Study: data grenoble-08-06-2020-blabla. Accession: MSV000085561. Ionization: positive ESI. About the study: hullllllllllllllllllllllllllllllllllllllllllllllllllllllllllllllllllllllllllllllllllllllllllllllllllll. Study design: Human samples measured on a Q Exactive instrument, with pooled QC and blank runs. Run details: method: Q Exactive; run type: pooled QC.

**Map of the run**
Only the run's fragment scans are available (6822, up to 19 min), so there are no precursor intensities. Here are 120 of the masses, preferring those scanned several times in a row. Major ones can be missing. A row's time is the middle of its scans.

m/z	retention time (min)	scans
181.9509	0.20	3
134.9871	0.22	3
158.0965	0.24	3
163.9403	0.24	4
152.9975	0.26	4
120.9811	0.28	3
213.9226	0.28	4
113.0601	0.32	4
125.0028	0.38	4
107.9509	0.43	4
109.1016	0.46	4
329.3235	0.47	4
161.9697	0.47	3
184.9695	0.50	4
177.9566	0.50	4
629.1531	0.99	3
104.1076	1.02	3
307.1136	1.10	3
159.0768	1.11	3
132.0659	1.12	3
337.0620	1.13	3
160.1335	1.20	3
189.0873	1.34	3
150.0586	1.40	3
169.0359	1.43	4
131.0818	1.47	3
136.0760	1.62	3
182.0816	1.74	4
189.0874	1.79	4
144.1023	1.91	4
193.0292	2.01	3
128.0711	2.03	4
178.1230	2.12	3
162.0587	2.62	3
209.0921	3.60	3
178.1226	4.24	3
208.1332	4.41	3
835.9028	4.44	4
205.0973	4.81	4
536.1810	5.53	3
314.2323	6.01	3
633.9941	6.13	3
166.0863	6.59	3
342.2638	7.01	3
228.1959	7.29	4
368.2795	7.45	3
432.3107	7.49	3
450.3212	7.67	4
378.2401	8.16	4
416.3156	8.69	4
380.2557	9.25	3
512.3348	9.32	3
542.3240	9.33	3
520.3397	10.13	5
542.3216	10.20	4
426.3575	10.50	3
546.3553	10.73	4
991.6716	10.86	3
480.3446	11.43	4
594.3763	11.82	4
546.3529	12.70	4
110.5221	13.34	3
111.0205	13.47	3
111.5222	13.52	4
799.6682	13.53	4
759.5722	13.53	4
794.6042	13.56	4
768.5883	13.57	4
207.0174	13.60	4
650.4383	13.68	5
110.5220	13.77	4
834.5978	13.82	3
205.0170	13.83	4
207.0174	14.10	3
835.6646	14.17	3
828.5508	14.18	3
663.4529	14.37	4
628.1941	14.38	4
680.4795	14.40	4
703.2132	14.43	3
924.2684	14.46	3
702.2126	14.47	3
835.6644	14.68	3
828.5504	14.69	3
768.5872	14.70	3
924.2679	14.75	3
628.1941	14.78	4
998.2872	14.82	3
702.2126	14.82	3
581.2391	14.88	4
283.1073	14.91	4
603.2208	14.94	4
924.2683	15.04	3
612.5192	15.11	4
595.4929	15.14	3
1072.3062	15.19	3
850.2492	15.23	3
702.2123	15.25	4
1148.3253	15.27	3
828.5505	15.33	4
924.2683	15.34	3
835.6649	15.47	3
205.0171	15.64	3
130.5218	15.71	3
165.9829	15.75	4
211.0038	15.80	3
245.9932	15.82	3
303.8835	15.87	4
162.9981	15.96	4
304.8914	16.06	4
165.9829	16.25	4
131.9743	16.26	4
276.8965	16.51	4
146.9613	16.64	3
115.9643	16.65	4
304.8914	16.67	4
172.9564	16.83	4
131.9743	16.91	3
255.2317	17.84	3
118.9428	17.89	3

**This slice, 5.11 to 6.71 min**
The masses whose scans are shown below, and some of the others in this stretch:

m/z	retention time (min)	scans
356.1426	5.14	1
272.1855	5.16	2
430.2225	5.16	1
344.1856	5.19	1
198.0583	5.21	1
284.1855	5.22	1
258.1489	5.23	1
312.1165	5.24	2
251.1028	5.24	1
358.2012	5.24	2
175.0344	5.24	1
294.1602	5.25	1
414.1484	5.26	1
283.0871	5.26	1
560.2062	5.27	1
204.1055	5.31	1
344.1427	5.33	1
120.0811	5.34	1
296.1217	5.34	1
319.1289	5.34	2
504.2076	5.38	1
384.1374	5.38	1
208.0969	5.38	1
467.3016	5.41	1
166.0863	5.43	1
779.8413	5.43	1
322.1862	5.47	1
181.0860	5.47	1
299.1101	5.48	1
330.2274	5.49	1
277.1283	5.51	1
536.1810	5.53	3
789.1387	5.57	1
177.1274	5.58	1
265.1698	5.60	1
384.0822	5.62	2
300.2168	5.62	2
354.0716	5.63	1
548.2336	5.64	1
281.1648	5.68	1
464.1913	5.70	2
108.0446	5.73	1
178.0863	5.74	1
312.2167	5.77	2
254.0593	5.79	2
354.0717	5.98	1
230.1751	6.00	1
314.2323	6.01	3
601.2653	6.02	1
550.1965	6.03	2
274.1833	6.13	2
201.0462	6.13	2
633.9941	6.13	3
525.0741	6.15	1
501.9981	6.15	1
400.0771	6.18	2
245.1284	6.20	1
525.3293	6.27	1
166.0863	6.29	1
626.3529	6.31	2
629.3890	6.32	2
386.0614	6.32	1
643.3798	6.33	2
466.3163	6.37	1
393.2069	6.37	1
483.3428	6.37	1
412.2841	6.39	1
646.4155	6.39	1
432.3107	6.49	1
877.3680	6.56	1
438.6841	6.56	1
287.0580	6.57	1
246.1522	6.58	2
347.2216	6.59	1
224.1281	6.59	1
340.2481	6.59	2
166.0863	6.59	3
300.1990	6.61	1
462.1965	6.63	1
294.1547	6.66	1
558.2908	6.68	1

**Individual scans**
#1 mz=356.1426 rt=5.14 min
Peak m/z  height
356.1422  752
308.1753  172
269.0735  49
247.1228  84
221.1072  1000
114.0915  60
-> Ion C19H22N3O2S+, likely [M+H]+ of C19H21N3O2S; structure open. Class: Benzothiazepines.
Assigned peaks: 356.1422 C19H22N3O2S+ precursor; 221.1072 C15H13N2+; 114.0915 C6H12NO+
Possible structures for C19H21N3O2S [M+H]+ (probability): O=S1c2ccccc2N=C(N2CCN(CCO)CC2)c2ccccc21 (in silico) (0.22); none of these (0.78)

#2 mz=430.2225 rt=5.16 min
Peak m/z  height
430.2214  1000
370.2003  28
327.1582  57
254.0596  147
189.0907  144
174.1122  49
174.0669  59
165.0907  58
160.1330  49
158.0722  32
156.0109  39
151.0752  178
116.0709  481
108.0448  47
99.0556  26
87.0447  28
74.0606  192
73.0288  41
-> The ion is C24H32NO6+. Class: Isoquinolines and derivatives.
Assigned peaks: 430.2214 C24H32NO6+ precursor; 189.0907 C12H13O2+; 174.1122 C8H16NO3+; 165.0907 C10H13O2+; 160.1330 C8H18NO2+; 151.0752 C9H11O2+; 116.0709 C5H10NO2+; 108.0448 C6H6NO+; 87.0447 C4H7O2+; 74.0606 C3H8NO+; 73.0288 C3H5O2+
Possible structures for C24H31NO6 [M]+ (probability): COc1ccc(CC2c3cc(OC)c(OC)cc3CC[N+]2(C)CCC(=O)[O-])cc1OC (0.51); none of these (0.49)

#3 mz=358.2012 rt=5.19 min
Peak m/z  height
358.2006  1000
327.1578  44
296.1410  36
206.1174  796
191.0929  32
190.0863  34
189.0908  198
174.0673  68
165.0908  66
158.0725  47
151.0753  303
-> The ion is C21H28NO4+. Class: Isoquinolines and derivatives.
Assigned peaks: 358.2006 C21H28NO4+ precursor; 206.1174 C12H16NO2+; 190.0863 C11H12NO2+; 189.0908 C12H13O2+; 165.0908 C10H13O2+; 151.0753 C9H11O2+

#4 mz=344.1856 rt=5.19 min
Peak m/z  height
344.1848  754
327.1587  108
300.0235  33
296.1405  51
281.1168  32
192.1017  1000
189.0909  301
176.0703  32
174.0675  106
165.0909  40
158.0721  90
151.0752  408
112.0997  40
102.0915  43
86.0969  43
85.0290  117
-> The ion is C20H26NO4+. Class: Isoquinolines and derivatives.
Assigned peaks: 344.1848 C20H26NO4+ precursor; 192.1017 C11H14NO2+; 189.0909 C12H13O2+; 174.0675 C11H10O2+•; 151.0752 C9H11O2+; 102.0915 C5H12NO+; 86.0969 C5H12N+; 85.0290 C4H5O2+

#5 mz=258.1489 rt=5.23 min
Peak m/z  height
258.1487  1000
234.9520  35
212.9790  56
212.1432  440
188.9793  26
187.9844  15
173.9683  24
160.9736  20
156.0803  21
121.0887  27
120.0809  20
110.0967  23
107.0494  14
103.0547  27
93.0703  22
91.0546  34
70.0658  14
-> Ion C16H20NO2+, likely [M+H]+ of C16H19NO2; structure open.
Assigned peaks: 258.1487 C16H20NO2+ precursor; 212.1432 C15H18N+ (loss of CH2O2); 156.0803 C11H10N+; 120.0809 C8H10N+; 110.0967 C7H12N+; 103.0547 C8H7+; 93.0703 C7H9+; 91.0546 C7H7+

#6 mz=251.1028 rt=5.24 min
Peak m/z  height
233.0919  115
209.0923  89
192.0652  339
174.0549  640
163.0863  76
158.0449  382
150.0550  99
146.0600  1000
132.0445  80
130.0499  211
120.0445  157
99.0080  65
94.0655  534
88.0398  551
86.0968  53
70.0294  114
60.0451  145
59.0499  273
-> Level 2: C12H14N2O4 | [M+H]+ | CC(=O)NC(CC(=O)c1ccccc1N)C(=O)O.
Assigned peaks: 233.0919 C12H13N2O3+ (loss of H2O); 209.0923 C10H13N2O3+ (loss of C2H2O); 192.0652 C10H10NO3+ (*C(CC(=O)c1ccccc1N)C(=O)O); 174.0549 C10H8NO2+ (loss of C2H7NO2); 163.0863 C9H11N2O+ (loss of C3H4O3); 158.0449 C6H8NO4+ (*C(=O)CC(NC(C)=O)C(=O)O); 150.0550 C8H8NO2+; 146.0600 C9H8NO+; 132.0445 C8H6NO+; 130.0499 C5H8NO3+ (*CC(NC(C)=O)C(=O)O); 120.0445 C7H6NO+ (*C(=O)c1ccccc1N); 99.0080 C4H3O3+; 94.0655 C6H8N+ (*c1ccccc1N); 88.0398 C3H6NO2+; 70.0294 C3H4NO+; 60.0451 C2H6NO+

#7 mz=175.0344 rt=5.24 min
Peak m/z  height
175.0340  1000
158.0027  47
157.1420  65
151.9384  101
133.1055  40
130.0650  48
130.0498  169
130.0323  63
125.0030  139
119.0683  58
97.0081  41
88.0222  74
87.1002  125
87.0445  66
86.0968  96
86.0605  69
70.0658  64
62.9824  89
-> Not annotated.

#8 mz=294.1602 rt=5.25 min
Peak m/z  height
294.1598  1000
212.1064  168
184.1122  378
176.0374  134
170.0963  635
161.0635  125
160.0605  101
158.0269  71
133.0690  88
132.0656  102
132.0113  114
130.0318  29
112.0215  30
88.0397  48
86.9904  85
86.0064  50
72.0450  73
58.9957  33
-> [M+H]+ of C18H19N3O: ondansetron, Cc1nccn1CC1CCc2c(c3ccccc3n2C)C1=O. Class: Indoles and derivatives.
Assigned peaks: 294.1598 C18H20N3O+ precursor; 184.1122 C13H14N+; 170.0963 C12H12N+; 72.0450 C3H6NO+
Possible structures for C18H19N3O [M+H]+ (probability): ondansetron, Cc1nccn1CC1CCc2c(c3ccccc3n2C)C1=O (0.92); none of these (0.08)

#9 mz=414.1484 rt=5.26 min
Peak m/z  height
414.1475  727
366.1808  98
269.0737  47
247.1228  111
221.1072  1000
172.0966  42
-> Ion C21H24N3O4S+, likely [M+H]+ of C21H23N3O4S; structure open. Class: Benzothiazepines.
Assigned peaks: 414.1475 C21H24N3O4S+ precursor; 247.1228 C17H15N2+; 221.1072 C15H13N2+; 172.0966 C8H14NO3+
Possible structures for C21H23N3O4S [M+H]+ (probability): O=C(O)COCCN1CCN(C2=Nc3ccccc3S(=O)c3ccccc32)CC1 (in silico) (0.20); none of these (0.80)

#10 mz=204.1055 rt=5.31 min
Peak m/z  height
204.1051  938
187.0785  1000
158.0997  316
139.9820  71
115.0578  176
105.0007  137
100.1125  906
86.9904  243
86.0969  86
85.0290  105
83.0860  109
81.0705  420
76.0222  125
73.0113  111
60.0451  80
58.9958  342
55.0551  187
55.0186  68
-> Ion C9H18NO2S+, likely [M+H]+ of C9H17NO2S; structure open. Class: Carboxylic acids and derivatives.
Assigned peaks: 204.1051 C9H18NO2S+ precursor; 187.0785 C9H15O2S+ (loss of NH3); 158.0997 C8H16NS+ (loss of CH2O2); 115.0578 C6H11S+ (loss of C3H7NO2); 105.0007 C3H5O2S+ (loss of C6H13N); 100.1125 C6H14N+; 86.9904 C3H3OS+; 86.0969 C5H12N+; 85.0290 C4H5O2+; 83.0860 C6H11+; 81.0705 C6H9+; 76.0222 C2H6NS+; 73.0113 C3H5S+; 60.0451 C2H6NO+; 58.9958 C2H3S+; 55.0551 C4H7+; 55.0186 C3H3O+
Possible structures for C9H17NO2S [M+H]+ (probability): 2-pentyl-1,3-thiazolidine-4-carboxylic acid, CCCCCC1NC(C(=O)O)CS1 (0.27); 2-pentan-2-yl-1,3-thiazolidine-4-carboxylic acid, CCCC(C)C1NC(C(=O)O)CS1 (0.12); CC(C)CCC1NC(C(=O)O)CS1 (in silico) (0.04); CCC(C)CC1NC(C(=O)O)CS1 (in silico) (0.03); none of these (0.54)

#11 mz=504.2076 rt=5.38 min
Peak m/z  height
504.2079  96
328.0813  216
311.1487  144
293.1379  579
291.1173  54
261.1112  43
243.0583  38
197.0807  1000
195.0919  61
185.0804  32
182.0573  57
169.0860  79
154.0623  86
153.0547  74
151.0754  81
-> Ion C22H34NO12+, likely [M+NH4]+ of C22H30O12; structure open.
Assigned peaks: 504.2079 C22H34NO12+ precursor; 197.0807 C10H13O4+; 169.0860 C9H13O3+; 153.0547 C8H9O3+; 151.0754 C9H11O2+

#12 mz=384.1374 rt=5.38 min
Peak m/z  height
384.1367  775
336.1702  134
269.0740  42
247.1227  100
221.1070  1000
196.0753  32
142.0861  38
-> Ion C20H22N3O3S+, likely [M+H]+ of C20H21N3O3S; structure open.

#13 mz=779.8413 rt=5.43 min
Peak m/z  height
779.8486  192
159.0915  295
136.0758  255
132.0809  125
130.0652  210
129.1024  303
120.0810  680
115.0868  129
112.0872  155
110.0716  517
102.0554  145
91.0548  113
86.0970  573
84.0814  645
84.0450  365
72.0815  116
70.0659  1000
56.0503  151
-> Fragments with one fitting formula: 136.0758 C8H10NO+, 132.0809 C9H10N+, 130.0652 C9H8N+, 129.1024 C6H13N2O+, 120.0810 C8H10N+, 115.0868 C5H11N2O+, 112.0872 C5H10N3+, 110.0716 C5H8N3+, 102.0554 C4H8NO2+, 91.0548 C7H7+, 86.0970 C5H12N+, 84.0814 C5H10N+, 84.0450 C4H6NO+, 72.0815 C4H10N+, 70.0659 C4H8N+.

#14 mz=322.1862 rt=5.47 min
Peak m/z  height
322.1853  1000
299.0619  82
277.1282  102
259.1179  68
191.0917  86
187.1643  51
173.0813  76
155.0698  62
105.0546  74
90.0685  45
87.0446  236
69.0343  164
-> Ion C14H28NO7+, likely [M+NH4]+ of C14H24O7; structure open.
Assigned peaks: 322.1853 C14H28NO7+ precursor; 277.1282 C12H21O7+ (loss of C2H7N); 259.1179 C12H19O6+; 191.0917 C8H15O5+; 173.0813 C8H13O4+; 155.0698 C8H11O3+; 105.0546 C4H9O3+; 87.0446 C4H7O2+; 69.0343 C4H5O+
Possible structures for C14H24O7 [M+NH4]+ (probability): CCOC(=O)CC(C)OC(=O)CC(C)OC(=O)CC(C)O (0.24); none of these (0.76)

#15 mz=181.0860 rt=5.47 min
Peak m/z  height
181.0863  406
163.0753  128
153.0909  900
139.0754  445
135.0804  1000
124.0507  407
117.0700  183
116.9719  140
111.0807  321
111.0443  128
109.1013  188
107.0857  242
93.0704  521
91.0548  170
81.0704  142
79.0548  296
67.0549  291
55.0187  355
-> The ion is C10H13O3+.
Assigned peaks: 181.0863 C10H13O3+ precursor; 163.0753 C10H11O2+ (loss of H2O); 153.0909 C9H13O2+ (loss of CO); 139.0754 C8H11O2+ (loss of C2H2O); 135.0804 C9H11O+ (loss of CH2O2); 117.0700 C9H9+ (loss of CH2O2 + H2O); 111.0807 C7H11O+ (loss of C3H2O2); 111.0443 C6H7O2+ (loss of C4H6O); 109.1013 C8H13+ (loss of C2O3); 107.0857 C8H11+ (loss of C2H2O3); 93.0704 C7H9+ (loss of C3H4O3); 91.0548 C7H7+ (loss of C3H6O3); 81.0704 C6H9+; 79.0548 C6H7+; 67.0549 C5H7+; 55.0187 C3H3O+

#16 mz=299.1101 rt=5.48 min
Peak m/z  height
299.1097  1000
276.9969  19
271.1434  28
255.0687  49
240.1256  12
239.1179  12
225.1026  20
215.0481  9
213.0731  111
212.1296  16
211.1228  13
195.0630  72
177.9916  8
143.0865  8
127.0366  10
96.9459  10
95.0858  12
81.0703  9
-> [M+Na]+ of C12H20O7; best candidate, uncertain: 3R-[3R-(3R-Hydroxybutyryloxy)-butyryloxy)buteric acid, CC(O)CC(=O)OC(C)CC(=O)OC(C)CC(=O)O. This ion alone may not settle the call.
Assigned peaks: 299.1097 C12H20NaO7+ precursor; 213.0731 C8H14NaO5+ (loss of C4H6O2); 195.0630 C8H12NaO4+; 143.0865 C11H11+; 127.0366 C4H8NaO3+; 95.0858 C7H11+; 81.0703 C6H9+

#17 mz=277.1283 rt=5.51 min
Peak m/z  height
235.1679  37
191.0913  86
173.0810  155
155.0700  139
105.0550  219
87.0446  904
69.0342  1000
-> Appears at about the same time as scan 16, and together they fit one molecule, C12H20O7, as [M+Na]+ there and [M+H]+ here. The ion is then C12H21O7+.
Assigned peaks: 191.0913 C8H15O5+ (loss of C4H6O2); 173.0810 C8H13O4+; 155.0700 C8H11O3+; 105.0550 C4H9O3+; 87.0446 C4H7O2+; 69.0342 C4H5O+

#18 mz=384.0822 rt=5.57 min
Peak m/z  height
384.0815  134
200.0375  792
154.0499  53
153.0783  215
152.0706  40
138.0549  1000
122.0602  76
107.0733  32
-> Level 2: Pantoprazole | C16H15F2N3O4S | [M+H]+ | COc1ccnc(CS(=O)c2nc3ccc(OC(F)F)cc3[nH]2)c1OC No standard was run, so an isomer is possible. Compound class: Organoheterocyclic compounds > Benzimidazoles.
Assigned peaks: 384.0815 C16H16F2N3O4S+ precursor; 153.0783 C8H11NO2+•; 152.0706 C8H10NO2+ (*Cc1nccc(OC)c1OC); 138.0549 C7H8NO2+ (*c1nccc(OC)c1OC); 122.0602 C7H8NO+

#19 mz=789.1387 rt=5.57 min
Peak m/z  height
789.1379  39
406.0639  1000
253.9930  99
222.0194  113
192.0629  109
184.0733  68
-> Comes out with scan 18, and together they fit one molecule, C16H15F2N3O4S, as [M+H]+ there and [2M+Na]+ here. The ion is then C32H30F4N6NaO8S2+.

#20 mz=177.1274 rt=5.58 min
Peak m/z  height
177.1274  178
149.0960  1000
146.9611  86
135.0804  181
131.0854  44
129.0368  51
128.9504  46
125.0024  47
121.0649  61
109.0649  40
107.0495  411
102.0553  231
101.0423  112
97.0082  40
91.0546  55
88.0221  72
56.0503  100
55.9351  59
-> The ion is C12H17O+.
Assigned peaks: 177.1274 C12H17O+ precursor; 149.0960 C10H13O+ (loss of C2H4); 135.0804 C9H11O+ (loss of C3H6); 131.0854 C10H11+ (loss of C2H6O); 121.0649 C8H9O+ (loss of C4H8); 109.0649 C7H9O+ (loss of C5H8); 107.0495 C7H7O+ (loss of C5H10); 91.0546 C7H7+ (loss of C5H10O)

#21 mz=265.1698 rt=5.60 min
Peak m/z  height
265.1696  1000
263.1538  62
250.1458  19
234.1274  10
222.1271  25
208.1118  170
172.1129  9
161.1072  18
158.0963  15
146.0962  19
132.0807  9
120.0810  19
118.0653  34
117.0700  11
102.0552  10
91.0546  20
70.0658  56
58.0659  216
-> Ion C18H21N2+, likely [M+H]+ of C18H20N2; structure open. Class: Benzazepines.
Assigned peaks: 265.1696 C18H21N2+ precursor; 208.1118 C15H14N+ (loss of C3H7N); 172.1129 C12H14N+ (loss of C6H7N); 161.1072 C10H13N2+; 158.0963 C11H12N+; 146.0962 C10H12N+; 132.0807 C9H10N+; 120.0810 C8H10N+; 118.0653 C8H8N+; 117.0700 C9H9+; 91.0546 C7H7+; 70.0658 C4H8N+; 58.0659 C3H8N+
Possible structures for C18H20N2 [M+H]+ (probability): [CH2-][NH+]1CCN2c3ccccc3Cc3ccccc3C2C1 (in silico) (0.18); none of these (0.82)

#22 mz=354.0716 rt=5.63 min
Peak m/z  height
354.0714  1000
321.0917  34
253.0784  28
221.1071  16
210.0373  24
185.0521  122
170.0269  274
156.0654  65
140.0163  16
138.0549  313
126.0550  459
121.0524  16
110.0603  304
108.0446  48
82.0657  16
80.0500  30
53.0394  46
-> Tentative: 4'-O-Demethyl pantoprazole sulfide (C15H13F2N3O3S, [M+H]+), COc1c(CSc2nc3ccc(OC(F)F)cc3[nH]2)[nH]ccc1=O, or a close isomer.
Assigned peaks: 354.0714 C15H14F2N3O3S+ precursor; 170.0269 C7H8NO2S+; 138.0549 C7H8NO2+; 126.0550 C6H8NO2+; 110.0603 C6H8NO+; 108.0446 C6H6NO+; 82.0657 C5H8N+; 53.0394 C4H5+

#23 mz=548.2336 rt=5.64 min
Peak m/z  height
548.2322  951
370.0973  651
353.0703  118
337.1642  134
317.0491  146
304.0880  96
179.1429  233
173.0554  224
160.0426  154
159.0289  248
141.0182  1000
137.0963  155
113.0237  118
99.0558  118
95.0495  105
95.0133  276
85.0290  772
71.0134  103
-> Fragments with one fitting formula: 137.0963 C9H13O+, 113.0237 C5H5O3+, 99.0558 C4H7N2O+, 95.0495 C6H7O+, 95.0133 C5H3O2+, 85.0290 C4H5O2+, 71.0134 C3H3O2+.

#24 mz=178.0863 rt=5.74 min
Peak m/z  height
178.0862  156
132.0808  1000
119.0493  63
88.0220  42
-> Ion C10H12NO2+, likely [M+H]+ of C10H11NO2; structure open.
Assigned peaks: 178.0862 C10H12NO2+ precursor; 132.0808 C9H10N+ (loss of CH2O2); 119.0493 C8H7O+ (loss of C2H5NO)
Possible structures for C10H11NO2 [M+H]+ (probability): 1,2,3,4-Tetrahydroisoquinoline-3-carboxylic acid, O=C(O)C1Cc2ccccc2CN1 (0.12); O=C(O)C1NCCc2ccccc21 (0.03); none of these (0.85)

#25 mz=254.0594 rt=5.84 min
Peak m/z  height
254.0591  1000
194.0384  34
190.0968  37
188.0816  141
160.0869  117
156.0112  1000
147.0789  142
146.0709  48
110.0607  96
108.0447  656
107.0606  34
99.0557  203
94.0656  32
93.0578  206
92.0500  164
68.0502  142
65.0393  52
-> Ion C10H12N3O3S+, likely [M+H]+ of C10H11N3O3S; structure open. Class: Benzene and substituted derivatives.
Assigned peaks: 254.0591 C10H12N3O3S+ precursor; 188.0816 C10H10N3O+ (loss of H2O2S); 160.0869 C9H10N3+ (loss of CH2O3S); 156.0112 C6H6NO2S+ (loss of C4H6N2O); 147.0789 C8H9N3+•; 146.0709 C8H8N3+; 110.0607 C6H8NO+; 108.0447 C6H6NO+; 99.0557 C4H7N2O+; 93.0578 C6H7N+•; 92.0500 C6H6N+; 68.0502 C4H6N+; 65.0393 C5H5+

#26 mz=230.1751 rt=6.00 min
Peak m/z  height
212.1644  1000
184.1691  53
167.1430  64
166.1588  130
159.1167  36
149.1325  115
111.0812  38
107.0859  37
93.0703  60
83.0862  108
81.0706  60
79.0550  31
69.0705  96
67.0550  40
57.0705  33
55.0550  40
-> Ion C12H24NO3+, likely [M+H]+ of C12H23NO3; structure open. Class: Fatty Acyls.
Assigned peaks: 212.1644 C12H22NO2+ (loss of H2O); 167.1430 C11H19O+ (loss of CH5NO2); 166.1588 C11H20N+ (loss of CH2O2 + H2O); 149.1325 C11H17+; 93.0703 C7H9+; 83.0862 C6H11+; 81.0706 C6H9+; 69.0705 C5H9+; 55.0550 C4H7+
Possible structures for C12H23NO3 [M+H]+ (probability): 12-amino-12-oxododecanoic acid, NC(=O)CCCCCCCCCCC(=O)O (in silico) (0.21); none of these (0.79)

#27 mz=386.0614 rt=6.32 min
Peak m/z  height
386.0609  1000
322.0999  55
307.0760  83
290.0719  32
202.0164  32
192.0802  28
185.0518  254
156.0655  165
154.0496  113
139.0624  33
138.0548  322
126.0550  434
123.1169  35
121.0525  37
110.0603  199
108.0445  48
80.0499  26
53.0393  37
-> Ion C15H14F2N3O5S+, likely [M+H]+ of C15H13F2N3O5S; structure open. Class: Benzimidazoles.
Assigned peaks: 386.0609 C15H14F2N3O5S+ precursor; 322.0999 C15H14F2N3O3+ (loss of O2S); 138.0548 C7H8NO2+; 126.0550 C6H8NO2+; 110.0603 C6H8NO+; 108.0445 C6H6NO+; 53.0393 C4H5+
Possible structures for C15H13F2N3O5S [M+H]+ (probability): COc1c(CS(=O)(=O)c2nc3ccc(OC(F)F)cc3[nH]2)[nH]ccc1=O (in silico) (0.18); none of these (0.82)

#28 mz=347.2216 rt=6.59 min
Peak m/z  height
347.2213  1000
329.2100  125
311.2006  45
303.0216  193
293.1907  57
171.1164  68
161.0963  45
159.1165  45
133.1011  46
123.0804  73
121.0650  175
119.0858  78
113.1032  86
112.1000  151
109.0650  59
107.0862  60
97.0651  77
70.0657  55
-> Mass differences fit 2 H2O to 311.2006, 3 H2O to 293.1907. Fragments with one fitting formula: 133.1011 C10H13+, 123.0804 C8H11O+, 121.0650 C8H9O+, 119.0858 C9H11+, 109.0650 C7H9O+, 107.0862 C8H11+, 97.0651 C6H9O+, 70.0657 C4H8N+.

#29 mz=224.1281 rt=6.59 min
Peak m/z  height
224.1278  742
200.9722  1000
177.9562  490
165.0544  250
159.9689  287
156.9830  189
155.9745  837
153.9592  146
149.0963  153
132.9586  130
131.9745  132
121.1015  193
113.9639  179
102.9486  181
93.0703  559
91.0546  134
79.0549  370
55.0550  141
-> The ion is C12H18NO3+. This scan alone may not settle the call. Some main peaks are unassigned, so the spectrum may be mixed.

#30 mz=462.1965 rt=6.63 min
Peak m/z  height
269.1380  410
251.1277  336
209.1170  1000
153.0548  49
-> Ion C20H32NO11+, likely [M+NH4]+ of C20H28O11; structure open.
Assigned peaks: 251.1277 C14H19O4+; 209.1170 C12H17O3+; 153.0548 C8H9O3+

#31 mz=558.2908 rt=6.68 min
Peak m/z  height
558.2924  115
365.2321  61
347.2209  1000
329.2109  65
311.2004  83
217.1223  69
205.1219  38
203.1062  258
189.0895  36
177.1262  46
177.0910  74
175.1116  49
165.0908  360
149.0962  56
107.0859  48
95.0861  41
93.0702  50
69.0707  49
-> Ion C27H44NO11+, likely [M+NH4]+ of C27H40O11; structure open.

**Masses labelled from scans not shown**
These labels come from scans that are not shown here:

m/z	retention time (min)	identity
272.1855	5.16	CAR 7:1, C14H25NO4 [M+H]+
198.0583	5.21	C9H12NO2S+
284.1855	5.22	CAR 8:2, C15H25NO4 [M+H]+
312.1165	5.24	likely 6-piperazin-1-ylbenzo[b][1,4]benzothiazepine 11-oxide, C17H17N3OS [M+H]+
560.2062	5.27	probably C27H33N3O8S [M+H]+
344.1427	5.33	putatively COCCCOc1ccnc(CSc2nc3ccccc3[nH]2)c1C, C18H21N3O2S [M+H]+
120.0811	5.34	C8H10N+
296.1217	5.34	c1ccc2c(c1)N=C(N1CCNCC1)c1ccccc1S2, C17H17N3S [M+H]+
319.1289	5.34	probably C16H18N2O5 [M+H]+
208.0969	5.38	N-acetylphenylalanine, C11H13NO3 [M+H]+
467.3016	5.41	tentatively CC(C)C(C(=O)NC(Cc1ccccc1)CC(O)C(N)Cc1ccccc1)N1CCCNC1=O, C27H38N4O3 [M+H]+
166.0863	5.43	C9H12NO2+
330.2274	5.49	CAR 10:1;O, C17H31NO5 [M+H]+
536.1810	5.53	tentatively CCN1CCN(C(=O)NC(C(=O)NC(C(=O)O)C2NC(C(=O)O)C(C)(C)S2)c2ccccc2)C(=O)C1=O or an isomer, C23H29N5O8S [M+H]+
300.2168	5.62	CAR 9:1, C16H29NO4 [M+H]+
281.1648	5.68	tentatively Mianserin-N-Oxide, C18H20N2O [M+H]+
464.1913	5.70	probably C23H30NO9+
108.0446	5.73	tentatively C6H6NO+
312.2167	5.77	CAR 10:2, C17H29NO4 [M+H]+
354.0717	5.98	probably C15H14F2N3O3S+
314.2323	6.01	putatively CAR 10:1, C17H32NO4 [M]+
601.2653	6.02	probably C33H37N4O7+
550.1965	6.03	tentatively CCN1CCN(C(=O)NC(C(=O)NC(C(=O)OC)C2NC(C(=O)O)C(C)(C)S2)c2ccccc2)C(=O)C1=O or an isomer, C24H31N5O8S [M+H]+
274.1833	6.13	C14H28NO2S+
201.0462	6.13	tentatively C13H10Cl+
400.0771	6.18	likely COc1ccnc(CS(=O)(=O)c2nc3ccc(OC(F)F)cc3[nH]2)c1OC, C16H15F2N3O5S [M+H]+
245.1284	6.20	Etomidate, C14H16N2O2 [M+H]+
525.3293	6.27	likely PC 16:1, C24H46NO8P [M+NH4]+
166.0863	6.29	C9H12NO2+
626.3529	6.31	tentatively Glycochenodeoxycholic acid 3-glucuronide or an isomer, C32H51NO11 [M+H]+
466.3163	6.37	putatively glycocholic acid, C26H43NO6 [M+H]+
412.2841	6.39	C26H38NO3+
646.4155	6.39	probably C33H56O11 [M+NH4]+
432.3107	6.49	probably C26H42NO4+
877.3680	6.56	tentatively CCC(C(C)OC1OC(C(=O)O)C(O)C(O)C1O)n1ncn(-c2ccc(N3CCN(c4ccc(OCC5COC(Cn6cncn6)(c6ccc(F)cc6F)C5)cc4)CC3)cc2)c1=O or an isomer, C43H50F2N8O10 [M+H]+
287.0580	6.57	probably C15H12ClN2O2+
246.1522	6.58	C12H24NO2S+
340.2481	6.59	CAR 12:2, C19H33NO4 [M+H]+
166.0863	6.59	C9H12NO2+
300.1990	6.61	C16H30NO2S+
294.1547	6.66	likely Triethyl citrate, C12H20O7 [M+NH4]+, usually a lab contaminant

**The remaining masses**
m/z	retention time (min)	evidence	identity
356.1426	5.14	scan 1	probably C19H21N3O2S [M+H]+
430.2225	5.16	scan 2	C24H32NO6+
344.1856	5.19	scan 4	C20H26NO4+
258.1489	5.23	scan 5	probably C16H19NO2 [M+H]+
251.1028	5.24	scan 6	putatively CC(=O)NC(CC(=O)c1ccccc1N)C(=O)O, C12H14N2O4 [M+H]+
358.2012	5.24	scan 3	C21H28NO4+
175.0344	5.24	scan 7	unknown
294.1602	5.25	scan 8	ondansetron, C18H19N3O [M+H]+
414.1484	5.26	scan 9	probably C21H23N3O4S [M+H]+
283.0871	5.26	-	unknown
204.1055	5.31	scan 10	probably C9H17NO2S [M+H]+
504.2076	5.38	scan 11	probably C22H30O12 [M+NH4]+
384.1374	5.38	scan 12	probably C20H21N3O3S [M+H]+
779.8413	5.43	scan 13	unknown
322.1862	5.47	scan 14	probably C14H24O7 [M+NH4]+
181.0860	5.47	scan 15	C10H13O3+
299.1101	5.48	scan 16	tentatively 3R-[3R-(3R-Hydroxybutyryloxy)-butyryloxy)buteric acid, C12H20O7 [M+Na]+
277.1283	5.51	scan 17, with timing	probably [M+H]+ of the molecule that gives 299.1101 (C12H20O7)
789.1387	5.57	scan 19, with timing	probably [2M+Na]+ of the molecule that gives 384.0822 (putatively Pantoprazole)
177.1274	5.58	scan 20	C12H17O+
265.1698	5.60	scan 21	probably C18H20N2 [M+H]+
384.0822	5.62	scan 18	putatively Pantoprazole, C16H15F2N3O4S [M+H]+
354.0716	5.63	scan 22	tentatively 4'-O-Demethyl pantoprazole sulfide or an isomer, C15H13F2N3O3S [M+H]+
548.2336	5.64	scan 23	unknown
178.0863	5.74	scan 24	probably C10H11NO2 [M+H]+
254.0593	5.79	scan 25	probably C10H11N3O3S [M+H]+
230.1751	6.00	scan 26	probably C12H23NO3 [M+H]+
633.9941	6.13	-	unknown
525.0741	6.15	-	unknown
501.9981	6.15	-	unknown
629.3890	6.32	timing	probably [M+H]+ of the molecule that gives 646.4155 (C33H56O11)
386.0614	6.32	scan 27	probably C15H13F2N3O5S [M+H]+
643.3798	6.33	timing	probably [M+NH4]+ of the molecule that gives 626.3529 (tentatively Glycochenodeoxycholic acid 3-glucuronide or an isomer)
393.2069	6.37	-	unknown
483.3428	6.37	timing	probably [M+NH4]+ of the molecule that gives 466.3163 (putatively glycocholic acid)
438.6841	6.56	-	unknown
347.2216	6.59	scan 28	unknown
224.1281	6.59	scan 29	probably C12H18NO3+ (the spectrum may be mixed)
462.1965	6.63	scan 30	probably C20H28O11 [M+NH4]+
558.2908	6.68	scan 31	probably C27H40O11 [M+NH4]+

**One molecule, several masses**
- At 5.48 min, 2 masses probably come from one molecule, tentatively 3R-[3R-(3R-Hydroxybutyryloxy)-butyryloxy)buteric acid (C12H20O7): 299.1101 [M+Na]+ and 277.1283 [M+H]+.
- At 5.62 min, 2 masses probably come from one molecule, putatively Pantoprazole (C16H15F2N3O4S): 384.0822 [M+H]+ and 789.1387 [2M+Na]+.
- At 6.31 min, 2 masses probably come from one molecule, tentatively Glycochenodeoxycholic acid 3-glucuronide or an isomer (C32H51NO11): 626.3529 [M+H]+ and 643.3798 [M+NH4]+.
- At 6.37 min, 2 masses probably come from one molecule, putatively glycocholic acid (C26H43NO6): 466.3163 [M+H]+ and 483.3428 [M+NH4]+.
- At 6.39 min, 2 masses probably come from one molecule, C33H56O11: 646.4155 [M+NH4]+ and 629.3890 [M+H]+.